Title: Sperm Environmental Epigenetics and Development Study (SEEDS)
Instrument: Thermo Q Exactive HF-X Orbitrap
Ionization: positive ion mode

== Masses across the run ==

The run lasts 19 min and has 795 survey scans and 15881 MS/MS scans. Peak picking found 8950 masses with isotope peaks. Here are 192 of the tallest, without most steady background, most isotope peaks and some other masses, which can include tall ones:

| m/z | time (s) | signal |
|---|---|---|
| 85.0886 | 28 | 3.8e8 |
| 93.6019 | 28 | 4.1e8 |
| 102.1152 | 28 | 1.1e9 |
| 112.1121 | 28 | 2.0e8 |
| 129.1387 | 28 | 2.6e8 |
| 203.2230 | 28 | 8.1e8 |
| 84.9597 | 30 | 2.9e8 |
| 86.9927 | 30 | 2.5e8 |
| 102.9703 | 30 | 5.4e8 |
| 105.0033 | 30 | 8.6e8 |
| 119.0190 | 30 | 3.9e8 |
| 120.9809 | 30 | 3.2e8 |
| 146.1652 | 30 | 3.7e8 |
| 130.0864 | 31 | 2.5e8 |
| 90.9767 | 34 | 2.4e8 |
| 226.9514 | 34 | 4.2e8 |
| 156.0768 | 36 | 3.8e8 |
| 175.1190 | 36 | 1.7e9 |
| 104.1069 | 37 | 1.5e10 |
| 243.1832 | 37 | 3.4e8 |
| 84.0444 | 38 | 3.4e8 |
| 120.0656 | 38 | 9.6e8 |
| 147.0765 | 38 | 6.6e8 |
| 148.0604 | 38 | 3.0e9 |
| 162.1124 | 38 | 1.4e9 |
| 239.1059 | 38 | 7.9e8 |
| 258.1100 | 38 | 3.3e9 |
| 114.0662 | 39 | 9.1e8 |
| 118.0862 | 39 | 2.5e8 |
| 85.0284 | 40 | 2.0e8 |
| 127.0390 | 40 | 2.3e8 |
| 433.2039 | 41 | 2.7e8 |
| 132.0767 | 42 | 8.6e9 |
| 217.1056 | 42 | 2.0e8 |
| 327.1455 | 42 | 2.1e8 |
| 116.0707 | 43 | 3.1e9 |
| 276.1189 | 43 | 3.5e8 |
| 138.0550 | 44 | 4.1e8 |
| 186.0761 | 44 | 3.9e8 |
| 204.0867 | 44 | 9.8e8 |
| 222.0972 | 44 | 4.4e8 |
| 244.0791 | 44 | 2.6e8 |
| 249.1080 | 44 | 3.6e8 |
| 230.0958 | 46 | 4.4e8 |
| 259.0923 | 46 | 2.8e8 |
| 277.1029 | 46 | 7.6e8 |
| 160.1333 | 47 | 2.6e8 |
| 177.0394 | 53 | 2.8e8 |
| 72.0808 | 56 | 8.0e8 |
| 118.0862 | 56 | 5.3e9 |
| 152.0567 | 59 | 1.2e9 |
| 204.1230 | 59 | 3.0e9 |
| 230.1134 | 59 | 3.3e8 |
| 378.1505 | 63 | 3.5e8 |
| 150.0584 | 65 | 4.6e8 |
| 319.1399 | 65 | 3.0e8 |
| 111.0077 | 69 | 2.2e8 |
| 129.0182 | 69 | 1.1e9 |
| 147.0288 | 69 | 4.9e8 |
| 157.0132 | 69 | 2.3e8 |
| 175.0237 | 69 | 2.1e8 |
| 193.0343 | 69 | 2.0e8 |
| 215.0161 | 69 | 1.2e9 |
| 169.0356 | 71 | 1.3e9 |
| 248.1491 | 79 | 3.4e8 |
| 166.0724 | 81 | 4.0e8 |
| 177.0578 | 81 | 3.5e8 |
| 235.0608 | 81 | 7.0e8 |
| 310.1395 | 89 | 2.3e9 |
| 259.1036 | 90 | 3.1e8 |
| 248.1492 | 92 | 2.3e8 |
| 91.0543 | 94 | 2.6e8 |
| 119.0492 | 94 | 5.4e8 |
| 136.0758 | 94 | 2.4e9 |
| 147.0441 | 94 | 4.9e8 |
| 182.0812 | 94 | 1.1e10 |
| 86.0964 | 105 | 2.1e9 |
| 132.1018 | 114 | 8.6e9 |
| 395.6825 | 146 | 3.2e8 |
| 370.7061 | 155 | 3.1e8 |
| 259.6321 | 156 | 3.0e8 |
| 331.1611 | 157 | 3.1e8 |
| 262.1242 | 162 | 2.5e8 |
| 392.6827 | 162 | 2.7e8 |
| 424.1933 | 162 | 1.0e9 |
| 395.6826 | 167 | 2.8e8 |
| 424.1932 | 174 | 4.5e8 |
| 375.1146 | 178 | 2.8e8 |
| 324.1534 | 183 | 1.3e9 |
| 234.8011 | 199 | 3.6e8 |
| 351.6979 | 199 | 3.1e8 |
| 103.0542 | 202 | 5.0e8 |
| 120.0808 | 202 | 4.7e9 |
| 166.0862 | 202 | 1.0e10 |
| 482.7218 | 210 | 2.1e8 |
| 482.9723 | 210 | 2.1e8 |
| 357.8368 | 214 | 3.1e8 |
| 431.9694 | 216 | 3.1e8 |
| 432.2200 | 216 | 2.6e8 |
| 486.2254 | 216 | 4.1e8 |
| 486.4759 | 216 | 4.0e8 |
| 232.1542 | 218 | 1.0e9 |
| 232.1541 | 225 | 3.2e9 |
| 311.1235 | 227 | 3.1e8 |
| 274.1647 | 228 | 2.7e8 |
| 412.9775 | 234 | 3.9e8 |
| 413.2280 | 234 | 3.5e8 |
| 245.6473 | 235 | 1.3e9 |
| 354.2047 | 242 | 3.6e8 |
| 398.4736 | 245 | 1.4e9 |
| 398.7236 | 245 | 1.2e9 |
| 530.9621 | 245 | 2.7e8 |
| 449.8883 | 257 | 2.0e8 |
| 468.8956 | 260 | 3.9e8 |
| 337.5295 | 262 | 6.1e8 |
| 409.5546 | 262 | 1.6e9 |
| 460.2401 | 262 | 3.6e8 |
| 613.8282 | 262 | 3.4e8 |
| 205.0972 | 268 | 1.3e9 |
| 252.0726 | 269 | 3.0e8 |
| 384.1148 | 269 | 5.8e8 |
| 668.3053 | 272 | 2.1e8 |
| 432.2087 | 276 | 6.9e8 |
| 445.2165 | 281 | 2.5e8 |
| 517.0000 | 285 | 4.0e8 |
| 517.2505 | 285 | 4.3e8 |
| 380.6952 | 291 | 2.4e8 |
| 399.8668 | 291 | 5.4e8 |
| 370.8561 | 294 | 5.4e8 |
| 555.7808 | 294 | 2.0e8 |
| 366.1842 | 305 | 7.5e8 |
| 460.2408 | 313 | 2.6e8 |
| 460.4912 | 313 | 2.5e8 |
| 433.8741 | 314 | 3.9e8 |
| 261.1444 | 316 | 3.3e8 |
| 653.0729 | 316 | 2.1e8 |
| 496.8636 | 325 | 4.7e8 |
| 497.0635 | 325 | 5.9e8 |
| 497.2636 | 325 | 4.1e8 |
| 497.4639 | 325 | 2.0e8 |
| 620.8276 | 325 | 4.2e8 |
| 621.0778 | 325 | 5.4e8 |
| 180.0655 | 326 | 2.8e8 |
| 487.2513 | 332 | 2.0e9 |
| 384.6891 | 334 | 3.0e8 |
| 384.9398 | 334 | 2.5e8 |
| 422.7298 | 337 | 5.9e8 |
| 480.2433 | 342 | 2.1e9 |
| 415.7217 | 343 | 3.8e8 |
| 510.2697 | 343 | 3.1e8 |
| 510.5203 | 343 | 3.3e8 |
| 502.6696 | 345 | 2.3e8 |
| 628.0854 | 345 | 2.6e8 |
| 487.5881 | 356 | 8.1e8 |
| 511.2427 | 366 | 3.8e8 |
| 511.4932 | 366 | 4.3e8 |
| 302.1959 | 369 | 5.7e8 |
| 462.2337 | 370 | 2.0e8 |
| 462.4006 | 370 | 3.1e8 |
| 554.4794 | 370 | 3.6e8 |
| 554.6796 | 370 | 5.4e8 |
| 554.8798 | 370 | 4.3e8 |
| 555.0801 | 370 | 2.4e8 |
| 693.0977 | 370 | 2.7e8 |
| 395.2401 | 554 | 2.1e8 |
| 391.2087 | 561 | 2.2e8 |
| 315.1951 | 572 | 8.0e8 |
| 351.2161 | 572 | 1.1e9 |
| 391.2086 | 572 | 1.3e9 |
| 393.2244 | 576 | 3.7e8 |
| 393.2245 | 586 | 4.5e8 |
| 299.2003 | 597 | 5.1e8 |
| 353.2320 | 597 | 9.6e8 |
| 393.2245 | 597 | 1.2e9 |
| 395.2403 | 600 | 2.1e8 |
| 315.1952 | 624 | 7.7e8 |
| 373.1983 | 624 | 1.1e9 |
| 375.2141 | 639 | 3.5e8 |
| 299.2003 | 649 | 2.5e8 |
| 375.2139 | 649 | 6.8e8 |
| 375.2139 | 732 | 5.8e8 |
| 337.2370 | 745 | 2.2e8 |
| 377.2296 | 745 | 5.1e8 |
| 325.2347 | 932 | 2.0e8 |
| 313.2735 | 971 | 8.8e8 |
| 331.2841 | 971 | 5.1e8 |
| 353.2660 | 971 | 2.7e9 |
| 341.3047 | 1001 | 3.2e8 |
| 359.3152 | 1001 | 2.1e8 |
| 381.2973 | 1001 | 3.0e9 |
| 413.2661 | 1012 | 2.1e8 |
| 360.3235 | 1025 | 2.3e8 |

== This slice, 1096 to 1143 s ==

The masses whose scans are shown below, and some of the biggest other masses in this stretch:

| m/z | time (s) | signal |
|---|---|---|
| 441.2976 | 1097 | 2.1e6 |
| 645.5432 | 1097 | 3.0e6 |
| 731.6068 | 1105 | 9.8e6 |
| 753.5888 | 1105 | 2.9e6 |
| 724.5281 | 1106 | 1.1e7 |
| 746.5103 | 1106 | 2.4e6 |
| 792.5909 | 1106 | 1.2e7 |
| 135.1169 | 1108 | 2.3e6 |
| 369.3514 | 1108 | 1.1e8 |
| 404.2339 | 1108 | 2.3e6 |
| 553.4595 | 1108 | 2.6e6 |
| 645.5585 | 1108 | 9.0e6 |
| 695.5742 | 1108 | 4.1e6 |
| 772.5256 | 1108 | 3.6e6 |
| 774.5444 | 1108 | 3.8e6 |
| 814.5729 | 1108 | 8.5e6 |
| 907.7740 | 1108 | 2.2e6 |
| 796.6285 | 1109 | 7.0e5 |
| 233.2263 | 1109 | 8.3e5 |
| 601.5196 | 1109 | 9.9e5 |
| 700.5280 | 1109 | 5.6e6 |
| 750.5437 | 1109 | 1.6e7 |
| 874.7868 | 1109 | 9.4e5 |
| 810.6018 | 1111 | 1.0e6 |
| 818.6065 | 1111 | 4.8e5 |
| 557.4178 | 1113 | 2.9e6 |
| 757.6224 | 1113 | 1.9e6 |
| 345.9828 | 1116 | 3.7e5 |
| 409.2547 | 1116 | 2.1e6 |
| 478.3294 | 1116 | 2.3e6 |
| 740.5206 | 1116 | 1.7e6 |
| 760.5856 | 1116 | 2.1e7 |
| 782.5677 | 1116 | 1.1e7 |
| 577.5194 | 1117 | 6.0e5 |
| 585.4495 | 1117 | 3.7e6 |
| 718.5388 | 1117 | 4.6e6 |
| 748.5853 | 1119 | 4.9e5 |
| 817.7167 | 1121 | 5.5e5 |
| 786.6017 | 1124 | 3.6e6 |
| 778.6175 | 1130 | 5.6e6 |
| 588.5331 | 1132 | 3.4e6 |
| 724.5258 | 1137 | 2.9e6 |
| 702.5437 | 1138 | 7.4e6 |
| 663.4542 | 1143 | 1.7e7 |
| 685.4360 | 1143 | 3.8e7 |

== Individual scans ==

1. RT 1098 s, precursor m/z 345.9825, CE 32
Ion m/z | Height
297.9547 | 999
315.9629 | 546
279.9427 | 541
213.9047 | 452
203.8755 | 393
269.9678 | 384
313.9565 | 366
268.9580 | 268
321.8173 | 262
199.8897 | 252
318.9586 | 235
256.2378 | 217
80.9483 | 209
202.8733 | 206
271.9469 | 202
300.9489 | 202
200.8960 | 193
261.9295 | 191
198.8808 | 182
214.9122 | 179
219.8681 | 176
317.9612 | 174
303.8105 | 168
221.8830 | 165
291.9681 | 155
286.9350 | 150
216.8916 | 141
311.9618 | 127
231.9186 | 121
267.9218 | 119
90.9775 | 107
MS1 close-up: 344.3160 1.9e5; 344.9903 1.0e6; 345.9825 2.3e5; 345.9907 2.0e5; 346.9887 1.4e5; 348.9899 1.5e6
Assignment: Likely inorganic or metal-containing ion. Estimated probability 0.80.

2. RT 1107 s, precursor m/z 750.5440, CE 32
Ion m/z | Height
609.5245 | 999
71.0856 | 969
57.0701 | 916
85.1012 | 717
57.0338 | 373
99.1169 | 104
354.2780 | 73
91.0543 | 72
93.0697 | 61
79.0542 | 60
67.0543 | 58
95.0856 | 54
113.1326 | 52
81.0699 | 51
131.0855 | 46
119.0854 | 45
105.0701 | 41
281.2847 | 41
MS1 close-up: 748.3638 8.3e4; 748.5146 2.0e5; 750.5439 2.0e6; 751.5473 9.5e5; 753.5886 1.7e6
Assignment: Composition C43H77NO7P+; not identified further. Estimated probability 0.96. Class: Glycerophospholipids.
Peaks:
- m/z 609.5245 C41H69O3+
- m/z 354.2780 C17H41NO4P+
- m/z 281.2847 C19H37O+
- m/z 131.0855 C10H11+
- m/z 119.0854 C9H11+
- m/z 113.1326 C8H17+
- m/z 105.0701 C8H9+
- m/z 99.1169 C7H15+
- m/z 95.0856 C7H11+
- m/z 93.0697 C7H9+
- m/z 91.0543 C7H7+
- m/z 85.1012 C6H13+
- m/z 81.0699 C6H9+
- m/z 79.0542 C6H7+
- m/z 71.0856 C5H11+
- m/z 67.0543 C5H7+
- m/z 57.0701 C4H9+
- m/z 57.0338 C3H5O+

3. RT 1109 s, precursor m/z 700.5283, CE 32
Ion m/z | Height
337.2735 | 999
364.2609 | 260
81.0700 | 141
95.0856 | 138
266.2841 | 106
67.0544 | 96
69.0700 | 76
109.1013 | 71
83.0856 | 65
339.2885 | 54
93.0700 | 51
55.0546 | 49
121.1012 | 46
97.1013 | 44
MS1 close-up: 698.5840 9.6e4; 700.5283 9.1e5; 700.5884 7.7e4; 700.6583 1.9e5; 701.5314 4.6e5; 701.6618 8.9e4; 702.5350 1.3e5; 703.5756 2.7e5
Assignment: Tentative: PE O-34:3 (C39H74NO7P, [M+H]+). Belongs to ether phosphatidylethanolamine.
Peaks:
- m/z 364.2609 C18H39NO4P+
- m/z 337.2735 C21H37O3+
- m/z 266.2841 C18H36N+
- m/z 121.1012 C9H13+
- m/z 109.1013 C8H13+
- m/z 97.1013 C7H13+
- m/z 95.0856 C7H11+
- m/z 93.0700 C7H9+

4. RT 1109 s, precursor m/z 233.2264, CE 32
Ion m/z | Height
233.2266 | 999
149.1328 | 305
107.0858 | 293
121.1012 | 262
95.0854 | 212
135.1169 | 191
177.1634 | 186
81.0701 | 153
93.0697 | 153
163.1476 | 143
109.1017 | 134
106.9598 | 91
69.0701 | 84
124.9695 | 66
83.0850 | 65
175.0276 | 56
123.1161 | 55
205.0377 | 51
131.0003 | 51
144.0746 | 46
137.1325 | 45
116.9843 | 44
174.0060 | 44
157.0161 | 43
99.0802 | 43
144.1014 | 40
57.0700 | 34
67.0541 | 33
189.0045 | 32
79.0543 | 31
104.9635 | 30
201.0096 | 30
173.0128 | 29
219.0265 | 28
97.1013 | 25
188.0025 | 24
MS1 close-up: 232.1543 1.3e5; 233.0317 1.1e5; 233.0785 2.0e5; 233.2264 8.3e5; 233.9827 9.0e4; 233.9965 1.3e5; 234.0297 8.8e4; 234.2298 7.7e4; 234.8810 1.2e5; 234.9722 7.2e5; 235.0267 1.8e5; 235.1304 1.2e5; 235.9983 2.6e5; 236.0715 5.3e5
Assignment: Composition C17H29+; not identified further. Estimated probability 1.00.
Peaks:
- m/z 233.2266 C17H29+ (precursor)
- m/z 177.1634 C13H21+ (loss of C4H8)
- m/z 163.1476 C12H19+ (loss of C5H10)
- m/z 149.1328 C11H17+ (loss of C6H12)
- m/z 137.1325 C10H17+ (loss of C7H12)
- m/z 135.1169 C10H15+ (loss of C7H14)
- m/z 123.1161 C9H15+
- m/z 121.1012 C9H13+
- m/z 109.1017 C8H13+
- m/z 107.0858 C8H11+
- m/z 97.1013 C7H13+
- m/z 95.0854 C7H11+
- m/z 93.0697 C7H9+
- m/z 83.0850 C6H11+
- m/z 81.0701 C6H9+
- m/z 79.0543 C6H7+
- m/z 69.0701 C5H9+
- m/z 67.0541 C5H7+
- m/z 57.0700 C4H9+

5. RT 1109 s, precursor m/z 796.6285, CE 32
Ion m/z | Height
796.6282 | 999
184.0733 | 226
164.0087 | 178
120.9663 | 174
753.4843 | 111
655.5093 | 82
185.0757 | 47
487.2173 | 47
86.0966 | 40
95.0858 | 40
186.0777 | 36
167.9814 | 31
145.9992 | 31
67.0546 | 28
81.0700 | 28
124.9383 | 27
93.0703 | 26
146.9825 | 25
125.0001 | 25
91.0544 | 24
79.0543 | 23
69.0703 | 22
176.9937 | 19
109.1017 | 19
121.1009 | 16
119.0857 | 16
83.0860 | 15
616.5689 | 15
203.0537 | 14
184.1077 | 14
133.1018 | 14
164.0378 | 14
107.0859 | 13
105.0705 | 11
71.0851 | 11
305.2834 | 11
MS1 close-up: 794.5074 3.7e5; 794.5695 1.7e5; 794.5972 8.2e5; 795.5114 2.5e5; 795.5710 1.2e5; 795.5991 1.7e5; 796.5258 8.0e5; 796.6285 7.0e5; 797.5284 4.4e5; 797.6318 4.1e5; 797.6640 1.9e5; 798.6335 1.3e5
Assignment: Composition C43H88N3NaO6P+; not identified further. This ion alone may not settle the call. Estimated probability 0.92.
Peaks:
- m/z 796.6282 C43H88N3NaO6P+ (precursor)
- m/z 305.2834 C21H37O+
- m/z 184.1077 C8H14N3O2+
- m/z 146.9825 C2H5NaO4P+
- m/z 133.1018 C10H13+
- m/z 121.1009 C9H13+
- m/z 119.0857 C9H11+
- m/z 109.1017 C8H13+
- m/z 107.0859 C8H11+
- m/z 105.0705 C8H9+
- m/z 95.0858 C7H11+
- m/z 93.0703 C7H9+
- m/z 91.0544 C7H7+
- m/z 86.0966 C5H12N+
- m/z 83.0860 C6H11+
- m/z 81.0700 C6H9+
- m/z 79.0543 C6H7+
- m/z 71.0851 C5H11+
- m/z 69.0703 C5H9+
- m/z 67.0546 C5H7+

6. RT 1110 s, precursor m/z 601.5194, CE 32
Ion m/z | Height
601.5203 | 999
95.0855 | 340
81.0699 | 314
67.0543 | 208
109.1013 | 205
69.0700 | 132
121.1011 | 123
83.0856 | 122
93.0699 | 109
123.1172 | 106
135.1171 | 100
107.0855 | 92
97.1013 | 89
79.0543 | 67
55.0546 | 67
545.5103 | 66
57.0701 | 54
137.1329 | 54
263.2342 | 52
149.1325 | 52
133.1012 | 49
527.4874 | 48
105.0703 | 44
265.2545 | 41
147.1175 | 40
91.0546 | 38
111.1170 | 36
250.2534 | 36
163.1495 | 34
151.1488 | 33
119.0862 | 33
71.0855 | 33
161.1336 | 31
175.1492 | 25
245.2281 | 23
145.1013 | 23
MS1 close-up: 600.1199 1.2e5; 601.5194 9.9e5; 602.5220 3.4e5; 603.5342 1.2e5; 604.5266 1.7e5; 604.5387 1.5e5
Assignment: Composition C39H69O4+; not identified further. Estimated probability 0.99. Class: Glycerolipids.
Peaks:
- m/z 601.5203 C39H69O4+ (precursor)
- m/z 175.1492 C13H19+
- m/z 151.1488 C11H19+
- m/z 149.1325 C11H17+
- m/z 147.1175 C11H15+
- m/z 145.1013 C11H13+
- m/z 137.1329 C10H17+
- m/z 135.1171 C10H15+
- m/z 133.1012 C10H13+
- m/z 123.1172 C9H15+
- m/z 121.1011 C9H13+
- m/z 119.0862 C9H11+
- m/z 111.1170 C8H15+
- m/z 109.1013 C8H13+
- m/z 107.0855 C8H11+
- m/z 105.0703 C8H9+
- m/z 97.1013 C7H13+
- m/z 95.0855 C7H11+
- m/z 93.0699 C7H9+
- m/z 91.0546 C7H7+
- m/z 83.0856 C6H11+
- m/z 81.0699 C6H9+
- m/z 79.0543 C6H7+
- m/z 71.0855 C5H11+
- m/z 69.0700 C5H9+
- m/z 67.0543 C5H7+
- m/z 57.0701 C4H9+
- m/z 55.0546 C4H7+

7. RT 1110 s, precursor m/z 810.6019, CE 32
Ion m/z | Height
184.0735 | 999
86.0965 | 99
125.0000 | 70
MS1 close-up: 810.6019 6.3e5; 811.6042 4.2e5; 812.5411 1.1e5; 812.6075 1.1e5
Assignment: Likely formula C46H84NO8P ([M+H]+, ion C46H85NO8P+). Estimated probability 0.93. Class: Glycerophospholipids.
Peaks:
- m/z 184.0735 C5H15NO4P+
- m/z 125.0000 C2H6O4P+
- m/z 86.0965 C5H12N+

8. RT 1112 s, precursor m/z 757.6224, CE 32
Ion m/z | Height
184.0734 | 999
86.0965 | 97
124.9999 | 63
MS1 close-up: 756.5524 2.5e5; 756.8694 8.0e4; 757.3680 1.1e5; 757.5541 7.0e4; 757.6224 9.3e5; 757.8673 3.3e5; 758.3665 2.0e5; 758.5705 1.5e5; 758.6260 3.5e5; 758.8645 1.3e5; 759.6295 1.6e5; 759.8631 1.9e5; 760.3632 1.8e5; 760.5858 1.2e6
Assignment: Fragments are those of a sphingomyelin. Mass fits SM 38:2;O2, C43H85N2O6P, as [M+H]+.
Peaks:
- m/z 184.0734 C5H15NO4P+
- m/z 124.9999 C2H6O4P+
- m/z 86.0965 C5H12N+

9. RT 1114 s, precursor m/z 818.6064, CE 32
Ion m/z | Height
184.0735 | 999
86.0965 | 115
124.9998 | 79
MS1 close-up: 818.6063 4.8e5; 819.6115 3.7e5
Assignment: Lipid: PC O-40:7 (C48H84NO7P, [M+H]+).
Peaks:
- m/z 184.0735 C5H15NO4P+
- m/z 124.9998 C2H6O4P+
- m/z 86.0965 C5H12N+

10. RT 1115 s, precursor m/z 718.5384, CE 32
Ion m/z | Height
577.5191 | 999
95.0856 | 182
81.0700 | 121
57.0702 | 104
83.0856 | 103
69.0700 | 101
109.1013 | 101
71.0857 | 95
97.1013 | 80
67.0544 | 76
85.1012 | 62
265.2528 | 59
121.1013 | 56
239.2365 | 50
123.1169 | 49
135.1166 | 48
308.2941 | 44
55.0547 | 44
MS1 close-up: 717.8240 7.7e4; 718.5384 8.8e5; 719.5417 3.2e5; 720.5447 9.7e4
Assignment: Level 3: PE 34:1 | C39H76NO8P | [M+H]+.
Peaks:
- m/z 577.5191 C37H69O4+
- m/z 308.2941 C20H38NO+
- m/z 265.2528 C18H33O+
- m/z 239.2365 C16H31O+
- m/z 135.1166 C10H15+
- m/z 123.1169 C9H15+
- m/z 121.1013 C9H13+
- m/z 109.1013 C8H13+
- m/z 97.1013 C7H13+
- m/z 95.0856 C7H11+
- m/z 85.1012 C6H13+
- m/z 83.0856 C6H11+
- m/z 81.0700 C6H9+
- m/z 71.0857 C5H11+
- m/z 69.0700 C5H9+
- m/z 67.0544 C5H7+
- m/z 57.0702 C4H9+
- m/z 55.0547 C4H7+

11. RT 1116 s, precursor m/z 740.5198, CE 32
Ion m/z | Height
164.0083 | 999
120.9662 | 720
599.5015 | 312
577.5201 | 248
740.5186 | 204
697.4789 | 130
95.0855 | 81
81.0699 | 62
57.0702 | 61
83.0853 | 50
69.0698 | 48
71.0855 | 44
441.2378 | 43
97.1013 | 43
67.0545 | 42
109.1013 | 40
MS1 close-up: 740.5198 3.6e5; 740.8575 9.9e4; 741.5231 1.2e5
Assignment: Elutes with scan 10, and together they fit one molecule, C39H76NO8P, as [M+H]+ there and [M+Na]+ here. So this ion is probably C39H76NNaO8P+.
Peaks:
- m/z 740.5186 C39H76NNaO8P+ (precursor)
- m/z 697.4789 C37H71NaO8P+ (loss of C2H5N)
- m/z 599.5015 C37H68NaO4+
- m/z 577.5201 C37H69O4+
- m/z 441.2378 C21H39NaO6P+
- m/z 164.0083 C2H8NNaO4P+
- m/z 109.1013 C8H13+
- m/z 97.1013 C7H13+
- m/z 95.0855 C7H11+
- m/z 83.0853 C6H11+
- m/z 81.0699 C6H9+
- m/z 71.0855 C5H11+
- m/z 69.0698 C5H9+
- m/z 67.0545 C5H7+
- m/z 57.0702 C4H9+

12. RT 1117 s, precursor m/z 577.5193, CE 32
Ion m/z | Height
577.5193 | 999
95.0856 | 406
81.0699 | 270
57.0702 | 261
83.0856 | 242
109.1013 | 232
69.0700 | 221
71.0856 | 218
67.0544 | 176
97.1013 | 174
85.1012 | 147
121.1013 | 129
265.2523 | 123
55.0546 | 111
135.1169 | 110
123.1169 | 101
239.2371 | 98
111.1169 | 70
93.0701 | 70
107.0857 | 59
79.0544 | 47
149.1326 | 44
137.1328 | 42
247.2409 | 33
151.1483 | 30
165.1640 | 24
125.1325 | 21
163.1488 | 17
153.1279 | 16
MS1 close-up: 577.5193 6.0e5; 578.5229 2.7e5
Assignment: Composition C37H69O4+; not identified further. Estimated probability 1.00. Class: Glycerolipids.
Peaks:
- m/z 577.5193 C37H69O4+ (precursor)
- m/z 265.2523 C18H33O+
- m/z 239.2371 C16H31O+
- m/z 165.1640 C12H21+
- m/z 163.1488 C12H19+
- m/z 153.1279 C10H17O+
- m/z 151.1483 C11H19+
- m/z 149.1326 C11H17+
- m/z 137.1328 C10H17+
- m/z 135.1169 C10H15+
- m/z 125.1325 C9H17+
- m/z 123.1169 C9H15+
- m/z 121.1013 C9H13+
- m/z 111.1169 C8H15+
- m/z 109.1013 C8H13+
- m/z 107.0857 C8H11+
- m/z 97.1013 C7H13+
- m/z 95.0856 C7H11+
- m/z 93.0701 C7H9+
- m/z 85.1012 C6H13+
- m/z 83.0856 C6H11+
- m/z 81.0699 C6H9+
- m/z 79.0544 C6H7+
- m/z 71.0856 C5H11+
- m/z 69.0700 C5H9+
- m/z 67.0544 C5H7+
- m/z 57.0702 C4H9+
- m/z 55.0546 C4H7+

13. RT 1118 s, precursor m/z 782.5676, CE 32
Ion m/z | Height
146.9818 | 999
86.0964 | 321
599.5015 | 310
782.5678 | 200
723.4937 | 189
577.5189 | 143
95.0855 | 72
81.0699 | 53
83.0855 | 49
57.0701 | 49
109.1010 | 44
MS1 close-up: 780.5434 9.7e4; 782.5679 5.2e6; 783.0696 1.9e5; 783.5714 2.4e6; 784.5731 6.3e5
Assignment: Composition C42H82NNaO8P+; not identified further. Estimated probability 1.00. Class: Glycerophospholipids.
Peaks:
- m/z 782.5678 C42H82NNaO8P+ (precursor)
- m/z 723.4937 C39H73NaO8P+ (loss of C3H9N)
- m/z 599.5015 C37H68NaO4+
- m/z 146.9818 C2H5NaO4P+
- m/z 109.1010 C8H13+
- m/z 95.0855 C7H11+
- m/z 86.0964 C5H12N+
- m/z 83.0855 C6H11+
- m/z 81.0699 C6H9+
- m/z 57.0701 C4H9+

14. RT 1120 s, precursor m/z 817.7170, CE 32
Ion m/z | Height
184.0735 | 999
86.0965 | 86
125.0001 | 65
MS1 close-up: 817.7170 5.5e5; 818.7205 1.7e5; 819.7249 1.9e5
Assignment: sphingomyelin; SM 42:0;O2; C47H97N2O6P; [M+H]+. Only the total of carbons and double bonds is known.
Peaks:
- m/z 184.0735 C5H15NO4P+
- m/z 125.0001 C2H6O4P+
- m/z 86.0965 C5H12N+

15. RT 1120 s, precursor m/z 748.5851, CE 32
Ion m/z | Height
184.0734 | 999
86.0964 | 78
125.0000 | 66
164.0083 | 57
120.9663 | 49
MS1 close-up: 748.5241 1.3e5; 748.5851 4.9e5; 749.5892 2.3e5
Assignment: phosphatidylcholine; PC 33:0; C41H82NO8P; [M+H]+.
Peaks:
- m/z 184.0734 C5H15NO4P+
- m/z 125.0000 C2H6O4P+
- m/z 86.0964 C5H12N+

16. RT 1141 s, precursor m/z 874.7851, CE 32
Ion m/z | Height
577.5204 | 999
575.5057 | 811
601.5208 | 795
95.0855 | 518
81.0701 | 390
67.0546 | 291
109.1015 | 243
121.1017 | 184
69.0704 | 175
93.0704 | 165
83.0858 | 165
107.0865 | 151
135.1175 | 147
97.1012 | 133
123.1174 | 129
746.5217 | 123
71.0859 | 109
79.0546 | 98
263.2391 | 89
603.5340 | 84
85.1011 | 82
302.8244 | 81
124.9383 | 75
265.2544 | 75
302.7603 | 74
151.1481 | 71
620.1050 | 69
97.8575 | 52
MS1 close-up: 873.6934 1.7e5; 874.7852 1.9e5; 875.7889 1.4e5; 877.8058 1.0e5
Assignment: Lipid: TG 52:3 (C55H100O6, [M+NH4]+).
Peaks:
- m/z 603.5340 C39H71O4+
- m/z 601.5208 C39H69O4+
- m/z 577.5204 C37H69O4+
- m/z 575.5057 C37H67O4+
- m/z 151.1481 C11H19+
- m/z 135.1175 C10H15+
- m/z 123.1174 C9H15+
- m/z 121.1017 C9H13+
- m/z 109.1015 C8H13+
- m/z 107.0865 C8H11+
- m/z 97.1012 C7H13+
- m/z 95.0855 C7H11+
- m/z 93.0704 C7H9+
- m/z 85.1011 C6H13+
- m/z 83.0858 C6H11+
- m/z 81.0701 C6H9+
- m/z 79.0546 C6H7+
- m/z 71.0859 C5H11+
- m/z 69.0704 C5H9+
- m/z 67.0546 C5H7+

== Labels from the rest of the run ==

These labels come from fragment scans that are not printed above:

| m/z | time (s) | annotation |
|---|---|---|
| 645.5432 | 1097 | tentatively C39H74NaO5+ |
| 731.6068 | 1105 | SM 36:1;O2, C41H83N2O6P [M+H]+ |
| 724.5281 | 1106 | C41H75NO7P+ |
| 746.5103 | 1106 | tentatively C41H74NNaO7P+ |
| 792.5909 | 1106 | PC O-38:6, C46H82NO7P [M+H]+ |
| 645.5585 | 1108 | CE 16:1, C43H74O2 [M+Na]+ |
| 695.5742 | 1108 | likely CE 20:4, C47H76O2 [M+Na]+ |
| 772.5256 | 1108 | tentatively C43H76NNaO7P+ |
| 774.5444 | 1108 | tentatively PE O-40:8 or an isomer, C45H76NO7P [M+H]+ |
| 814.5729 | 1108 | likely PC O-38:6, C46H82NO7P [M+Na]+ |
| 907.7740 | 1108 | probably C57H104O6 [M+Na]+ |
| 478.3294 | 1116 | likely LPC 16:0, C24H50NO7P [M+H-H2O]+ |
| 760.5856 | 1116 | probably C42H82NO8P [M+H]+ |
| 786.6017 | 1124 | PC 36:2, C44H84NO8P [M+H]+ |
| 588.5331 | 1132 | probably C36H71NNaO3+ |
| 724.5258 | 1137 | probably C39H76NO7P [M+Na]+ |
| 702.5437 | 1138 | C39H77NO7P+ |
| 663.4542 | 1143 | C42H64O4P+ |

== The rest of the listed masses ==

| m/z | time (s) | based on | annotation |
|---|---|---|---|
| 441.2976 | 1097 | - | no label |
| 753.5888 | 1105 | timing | probably [M+Na]+ of the molecule that gives 731.6068 (SM 36:1;O2) |
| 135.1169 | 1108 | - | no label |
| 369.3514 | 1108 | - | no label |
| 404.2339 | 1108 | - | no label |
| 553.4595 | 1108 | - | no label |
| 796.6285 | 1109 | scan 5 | probably C43H88N3NaO6P+ |
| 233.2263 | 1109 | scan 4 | C17H29+ |
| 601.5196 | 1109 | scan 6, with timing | C39H69O4+, probably an in-source fragment of the molecule that gives 874.7868 (TG 52:3) |
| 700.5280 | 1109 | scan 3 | tentatively PE O-34:3 or an isomer, C39H74NO7P [M+H]+ |
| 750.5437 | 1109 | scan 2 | C43H77NO7P+ |
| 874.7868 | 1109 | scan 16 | TG 52:3, C55H100O6 [M+NH4]+ |
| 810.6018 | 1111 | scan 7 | probably C46H84NO8P [M+H]+ |
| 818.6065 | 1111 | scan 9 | PC O-40:7, C48H84NO7P [M+H]+ |
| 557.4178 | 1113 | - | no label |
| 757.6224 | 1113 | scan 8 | SM 38:2;O2, C43H85N2O6P [M+H]+ |
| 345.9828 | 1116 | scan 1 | probably an inorganic or metal-containing ion |
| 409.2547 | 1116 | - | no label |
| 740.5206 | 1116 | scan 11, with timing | probably [M+Na]+ of the molecule that gives 718.5388 (PE 34:1) |
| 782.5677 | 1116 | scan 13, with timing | probably [M+Na]+ of the molecule that gives 760.5856 (C42H82NO8P) |
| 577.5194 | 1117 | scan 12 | C37H69O4+ |
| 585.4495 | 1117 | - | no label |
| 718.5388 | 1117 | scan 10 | PE 34:1, C39H76NO8P [M+H]+ |
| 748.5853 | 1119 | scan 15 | PC 33:0, C41H82NO8P [M+H]+ |
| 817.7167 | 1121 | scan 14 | SM 42:0;O2, C47H97N2O6P [M+H]+ |
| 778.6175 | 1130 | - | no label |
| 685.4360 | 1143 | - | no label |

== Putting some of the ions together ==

- At 1105 s, 2 masses probably come from one molecule, SM 36:1;O2 (C41H83N2O6P): 731.6068 [M+H]+ and 753.5888 [M+Na]+.
- At 1109 s, 2 masses probably come from one molecule, TG 52:3 (C55H100O6): 874.7868 [M+NH4]+ and 601.5196 fragment.
- At 1116 s, 2 masses probably come from one molecule, C42H82NO8P: 760.5856 [M+H]+ and 782.5677 [M+Na]+.
- At 1117 s, 2 masses probably come from one molecule, PE 34:1 (C39H76NO8P): 718.5388 [M+H]+ and 740.5206 [M+Na]+.